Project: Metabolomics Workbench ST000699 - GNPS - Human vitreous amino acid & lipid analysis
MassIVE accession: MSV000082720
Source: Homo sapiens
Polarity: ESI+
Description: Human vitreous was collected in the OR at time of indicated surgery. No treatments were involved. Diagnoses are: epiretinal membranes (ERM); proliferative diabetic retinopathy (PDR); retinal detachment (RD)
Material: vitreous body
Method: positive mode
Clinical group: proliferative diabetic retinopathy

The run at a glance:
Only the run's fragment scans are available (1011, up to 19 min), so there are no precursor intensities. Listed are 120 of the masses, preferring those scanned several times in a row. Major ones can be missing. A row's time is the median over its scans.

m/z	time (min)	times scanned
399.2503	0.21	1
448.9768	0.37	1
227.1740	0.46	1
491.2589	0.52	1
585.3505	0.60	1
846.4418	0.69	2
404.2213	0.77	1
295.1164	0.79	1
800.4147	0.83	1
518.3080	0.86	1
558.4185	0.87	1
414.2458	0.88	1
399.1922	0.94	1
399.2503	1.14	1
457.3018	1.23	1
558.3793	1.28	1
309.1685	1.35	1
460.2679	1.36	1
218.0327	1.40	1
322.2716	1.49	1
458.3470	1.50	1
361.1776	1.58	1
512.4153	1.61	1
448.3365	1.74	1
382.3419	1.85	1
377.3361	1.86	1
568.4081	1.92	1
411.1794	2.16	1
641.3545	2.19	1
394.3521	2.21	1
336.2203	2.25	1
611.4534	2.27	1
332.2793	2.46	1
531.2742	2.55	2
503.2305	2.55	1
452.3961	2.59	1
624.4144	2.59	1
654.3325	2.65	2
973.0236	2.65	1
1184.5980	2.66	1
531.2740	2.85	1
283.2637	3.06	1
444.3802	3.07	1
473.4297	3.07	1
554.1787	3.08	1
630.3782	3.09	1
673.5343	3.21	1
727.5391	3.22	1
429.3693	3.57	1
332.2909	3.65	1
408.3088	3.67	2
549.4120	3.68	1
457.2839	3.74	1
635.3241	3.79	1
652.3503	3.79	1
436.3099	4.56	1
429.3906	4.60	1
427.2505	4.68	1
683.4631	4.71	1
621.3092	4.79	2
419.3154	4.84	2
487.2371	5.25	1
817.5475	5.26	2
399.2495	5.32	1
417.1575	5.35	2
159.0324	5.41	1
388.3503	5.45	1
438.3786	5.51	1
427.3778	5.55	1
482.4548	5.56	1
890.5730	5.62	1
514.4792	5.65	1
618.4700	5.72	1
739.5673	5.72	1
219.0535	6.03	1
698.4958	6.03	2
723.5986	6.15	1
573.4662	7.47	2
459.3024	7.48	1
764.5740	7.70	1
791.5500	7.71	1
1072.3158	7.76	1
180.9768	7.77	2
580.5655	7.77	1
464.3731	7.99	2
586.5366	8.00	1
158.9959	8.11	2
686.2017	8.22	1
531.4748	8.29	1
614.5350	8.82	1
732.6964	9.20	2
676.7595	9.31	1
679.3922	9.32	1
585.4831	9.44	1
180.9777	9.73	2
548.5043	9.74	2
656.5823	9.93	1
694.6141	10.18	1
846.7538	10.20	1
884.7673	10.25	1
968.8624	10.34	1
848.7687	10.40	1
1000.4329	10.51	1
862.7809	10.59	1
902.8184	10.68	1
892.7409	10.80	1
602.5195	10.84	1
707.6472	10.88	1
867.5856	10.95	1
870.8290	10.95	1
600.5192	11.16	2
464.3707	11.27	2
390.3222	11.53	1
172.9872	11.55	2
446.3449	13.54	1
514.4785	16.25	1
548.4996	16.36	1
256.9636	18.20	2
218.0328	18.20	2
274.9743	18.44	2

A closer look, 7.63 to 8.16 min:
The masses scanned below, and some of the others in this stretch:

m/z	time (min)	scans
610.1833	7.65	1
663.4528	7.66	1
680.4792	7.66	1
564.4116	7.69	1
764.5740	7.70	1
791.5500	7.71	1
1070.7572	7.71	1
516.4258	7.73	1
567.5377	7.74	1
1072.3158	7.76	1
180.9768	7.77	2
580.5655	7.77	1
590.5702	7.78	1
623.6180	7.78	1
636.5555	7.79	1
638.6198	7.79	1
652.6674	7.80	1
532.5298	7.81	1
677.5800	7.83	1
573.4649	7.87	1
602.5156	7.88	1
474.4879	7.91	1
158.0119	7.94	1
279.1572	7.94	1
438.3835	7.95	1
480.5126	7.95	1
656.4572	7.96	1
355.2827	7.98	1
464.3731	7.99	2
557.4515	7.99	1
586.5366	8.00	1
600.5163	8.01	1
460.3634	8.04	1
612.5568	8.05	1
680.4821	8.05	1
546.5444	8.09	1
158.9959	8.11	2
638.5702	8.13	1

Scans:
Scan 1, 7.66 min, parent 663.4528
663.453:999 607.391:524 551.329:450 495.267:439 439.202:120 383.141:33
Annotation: Putatively Tris(2,4-di-tert-butylphenyl)phosphate (C42H63O4P, [M+H]+): CC(C)(C)c1ccc(OP(=O)(Oc2ccc(C(C)(C)C)cc2C(C)(C)C)Oc2ccc(C(C)(C)C)cc2C(C)(C)C)c(C(C)(C)C)c1 Stereochemistry is not determined. Belongs to Organic acids and derivatives > Organic phosphoric acids and derivatives.
Peak assignments:
- 383.141 C22H24O4P+
- 439.202 C26H32O4P+
- 495.267 C30H40O4P+ (loss of C12H24)
- 551.329 C34H48O4P+ (loss of C8H16)
- 607.391 C38H56O4P+ (loss of C4H8)
- 663.453 C42H64O4P+ precursor

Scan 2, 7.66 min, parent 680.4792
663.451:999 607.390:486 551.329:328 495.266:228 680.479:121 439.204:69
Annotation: Appears at about the same time as scan 1, and the two masses fit one molecule, C42H63O4P, as [M+H]+ there and [M+NH4]+ here. The ion is then C42H67NO4P+.
Peak assignments:
- 439.204 C26H32O4P+
- 495.266 C30H40O4P+ (loss of C12H27N)
- 551.329 C34H48O4P+ (loss of C8H19N)
- 607.390 C38H56O4P+ (loss of C4H11N)
- 680.479 C42H67NO4P+ precursor

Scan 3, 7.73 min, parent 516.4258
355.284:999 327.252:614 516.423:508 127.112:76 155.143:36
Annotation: Candidate ion formulas, none certain: C29H58NO6+, score 0.83. If C29H58NO6+: assigned ions: 355.284 C21H39O4+, 327.252 C19H35O4+, 127.112 C8H15O+.

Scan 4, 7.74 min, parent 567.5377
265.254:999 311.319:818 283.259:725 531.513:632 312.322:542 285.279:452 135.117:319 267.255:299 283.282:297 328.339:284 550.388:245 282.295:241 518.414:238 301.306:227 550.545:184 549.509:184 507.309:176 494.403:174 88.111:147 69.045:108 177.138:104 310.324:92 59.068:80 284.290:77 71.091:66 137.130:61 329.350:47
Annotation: Best ion formula, uncertain: C36H71O4+. A better scan would help confirm this.

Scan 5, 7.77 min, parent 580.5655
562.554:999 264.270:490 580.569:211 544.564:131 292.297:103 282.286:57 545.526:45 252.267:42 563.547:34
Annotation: Ion formula C37H74NO3+; adduct and structure open. A better scan would help confirm this.

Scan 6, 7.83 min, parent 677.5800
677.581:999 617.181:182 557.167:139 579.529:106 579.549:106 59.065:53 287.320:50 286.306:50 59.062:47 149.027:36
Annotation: Best ion formula, uncertain: C41H77N2O5+. This ion alone may not settle the call.

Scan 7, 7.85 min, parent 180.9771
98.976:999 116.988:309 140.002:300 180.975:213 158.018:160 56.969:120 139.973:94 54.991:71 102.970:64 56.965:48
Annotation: Likely inorganic or metal-containing ion. (p = 0.80)

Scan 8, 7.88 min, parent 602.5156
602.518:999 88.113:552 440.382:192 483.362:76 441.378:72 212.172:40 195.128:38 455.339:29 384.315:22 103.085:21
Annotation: Best ion formula, uncertain: C35H70NO6+. The selected precursor is its M+2 isotope peak. (p = 0.52)

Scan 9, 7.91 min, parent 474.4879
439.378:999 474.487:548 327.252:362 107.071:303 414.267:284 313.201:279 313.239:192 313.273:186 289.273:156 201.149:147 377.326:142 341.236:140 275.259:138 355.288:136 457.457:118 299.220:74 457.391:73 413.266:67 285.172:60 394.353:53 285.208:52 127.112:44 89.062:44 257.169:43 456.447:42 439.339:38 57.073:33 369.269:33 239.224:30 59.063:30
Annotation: Likely formula C29H60O3 ([M+NH4]+, ion C29H64NO3+). Much of the strong signal is not assigned to this ion.

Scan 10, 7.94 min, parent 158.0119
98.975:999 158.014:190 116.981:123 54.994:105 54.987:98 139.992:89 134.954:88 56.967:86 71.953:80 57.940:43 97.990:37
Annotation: Likely inorganic or metal-containing ion. (p = 0.80)

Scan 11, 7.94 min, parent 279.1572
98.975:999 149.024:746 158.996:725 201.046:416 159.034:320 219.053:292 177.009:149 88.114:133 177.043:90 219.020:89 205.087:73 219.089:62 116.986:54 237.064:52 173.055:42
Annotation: Probably not a sample metabolite as such: calcium adduct ion, CaC10H27N2O4+. (p = 0.73)

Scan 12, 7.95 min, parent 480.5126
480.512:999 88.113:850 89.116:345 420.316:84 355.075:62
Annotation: Best ion formula, uncertain: C32H66NO+. A better scan would help confirm this. (p = 0.76).
Peak assignments:
- 88.113 C5H14N+
- 480.512 C32H66NO+ precursor
Possible structures for C32H65NO [M+H]+ (probability):
- CCCCCCCCCCCCCCCCCCCCCCCCCCC(=O)NCCCCC (in silico) 0.08
- N-hexadecylhexadecanamide, CCCCCCCCCCCCCCCCNC(=O)CCCCCCCCCCCCCCC 0.07
- N-tetradecyloctadecanamide, CCCCCCCCCCCCCCCCCC(=O)NCCCCCCCCCCCCCC 0.05
- something else 0.80

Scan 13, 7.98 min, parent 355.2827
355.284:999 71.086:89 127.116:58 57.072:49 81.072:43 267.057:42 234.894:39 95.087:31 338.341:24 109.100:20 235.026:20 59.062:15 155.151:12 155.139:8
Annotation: Best ion formula, uncertain: C21H39O4+. A better scan would help confirm this.

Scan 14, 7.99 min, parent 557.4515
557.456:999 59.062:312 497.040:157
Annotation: Ion formula C31H61N2O6+; adduct and structure open. This ion alone may not settle the call.

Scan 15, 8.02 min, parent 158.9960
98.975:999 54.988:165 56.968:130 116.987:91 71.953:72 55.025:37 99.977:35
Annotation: Likely inorganic or metal-containing ion. (p = 0.80)

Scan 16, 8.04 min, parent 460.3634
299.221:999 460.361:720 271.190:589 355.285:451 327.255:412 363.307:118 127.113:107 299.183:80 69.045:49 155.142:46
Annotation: Candidate ion formulas, none certain: C25H50NO6+, score 0.73. If C25H50NO6+: assigned product ions: 355.285 C21H39O4+, 327.255 C19H35O4+, 299.221 C17H31O4+, 271.190 C15H27O4+, 127.113 C8H15O+.

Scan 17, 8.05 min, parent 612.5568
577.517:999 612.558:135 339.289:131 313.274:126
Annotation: Ion formula C37H74NO5+; adduct and structure open. A better scan would help confirm this.

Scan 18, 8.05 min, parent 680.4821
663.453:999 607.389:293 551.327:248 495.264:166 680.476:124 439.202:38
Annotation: [M+NH4]+ of C42H63O4P; probably Tris(2,4-di-tert-butylphenyl)phosphate, CC(C)(C)c1ccc(OP(=O)(Oc2ccc(C(C)(C)C)cc2C(C)(C)C)Oc2ccc(C(C)(C)C)cc2C(C)(C)C)c(C(C)(C)C)c1 or a near isomer. (p = 0.78).
Peak assignments:
- 551.327 C34H48O4P+ (loss of C8H19N)
- 663.453 C42H64O4P+ (loss of NH3)
- 680.476 C42H67NO4P+ precursor
Possible structures for C42H63O4P [M+NH4]+ (probability):
- Tris(2,4-di-tert-butylphenyl)phosphate, CC(C)(C)c1ccc(OP(=O)(Oc2ccc(C(C)(C)C)cc2C(C)(C)C)Oc2ccc(C(C)(C)C)cc2C(C)(C)C)c(C(C)(C)C)c1 0.49
- tris(3,5-ditert-butylphenyl) phosphate, CC(C)(C)c1cc(OP(=O)(Oc2cc(C(C)(C)C)cc(C(C)(C)C)c2)Oc2cc(C(C)(C)C)cc(C(C)(C)C)c2)cc(C(C)(C)C)c1 0.04
- something else 0.47

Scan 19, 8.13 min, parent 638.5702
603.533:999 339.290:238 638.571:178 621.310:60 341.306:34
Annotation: [M+NH4]+ of DG 18:1_18:1, C39H72O5 (rule-based lipid annotation). Double-bond positions are not determined.
Peak assignments:
- 339.290 C21H39O3+
- 603.533 C39H71O4+ (loss of H2O + NH3)
- 638.571 C39H76NO5+ precursor

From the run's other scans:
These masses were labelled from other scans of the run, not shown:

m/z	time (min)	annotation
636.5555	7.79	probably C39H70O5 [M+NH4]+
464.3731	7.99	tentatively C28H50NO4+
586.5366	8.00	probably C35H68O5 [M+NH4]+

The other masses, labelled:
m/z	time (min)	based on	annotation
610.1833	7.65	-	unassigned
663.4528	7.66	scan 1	putatively Tris(2,4-di-tert-butylphenyl)phosphate, C42H63O4P [M+H]+, usually a lab contaminant
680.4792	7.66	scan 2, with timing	probably [M+NH4]+ of the molecule that gives 663.4528 (putatively Tris(2,4-di-tert-butylphenyl)phosphate), usually a lab contaminant
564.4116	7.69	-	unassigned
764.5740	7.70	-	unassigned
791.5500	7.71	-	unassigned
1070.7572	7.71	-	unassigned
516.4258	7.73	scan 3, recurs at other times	unassigned (perhaps background, or a peak's tail)
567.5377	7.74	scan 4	tentatively C36H71O4+
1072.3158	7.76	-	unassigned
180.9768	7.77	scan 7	probably an inorganic or metal-containing ion
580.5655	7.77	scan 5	probably C37H74NO3+
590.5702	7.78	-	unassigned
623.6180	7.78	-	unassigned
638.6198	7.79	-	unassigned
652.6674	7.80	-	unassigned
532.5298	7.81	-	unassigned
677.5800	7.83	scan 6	tentatively C41H77N2O5+
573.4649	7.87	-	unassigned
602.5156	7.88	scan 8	perhaps an isotope peak of C35H70NO6+
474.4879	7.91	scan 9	probably C29H60O3 [M+NH4]+ (the spectrum may be mixed)
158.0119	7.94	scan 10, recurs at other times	probably an inorganic or metal-containing ion (perhaps background, or a peak's tail)
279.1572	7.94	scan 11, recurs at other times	probably a calcium adduct ion (perhaps background, or a peak's tail)
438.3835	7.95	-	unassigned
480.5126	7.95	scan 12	tentatively C32H66NO+
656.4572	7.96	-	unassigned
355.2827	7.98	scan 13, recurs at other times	tentatively C21H39O4+ (perhaps background, or a peak's tail)
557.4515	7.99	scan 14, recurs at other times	probably C31H61N2O6+ (perhaps background, or a peak's tail)
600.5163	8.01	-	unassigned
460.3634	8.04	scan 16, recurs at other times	unassigned (perhaps background, or a peak's tail)
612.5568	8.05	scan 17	probably C37H74NO5+
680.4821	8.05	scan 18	likely Tris(2,4-di-tert-butylphenyl)phosphate or an isomer, C42H63O4P [M+NH4]+, usually a lab contaminant
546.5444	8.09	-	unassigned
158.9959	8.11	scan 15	probably an inorganic or metal-containing ion
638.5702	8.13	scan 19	DG 18:1_18:1, C39H72O5 [M+NH4]+

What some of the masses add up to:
- At 7.66 min, 2 masses probably come from one molecule, putatively Tris(2,4-di-tert-butylphenyl)phosphate (C42H63O4P), usually a lab contaminant: 663.4528 [M+H]+ and 680.4792 [M+NH4]+.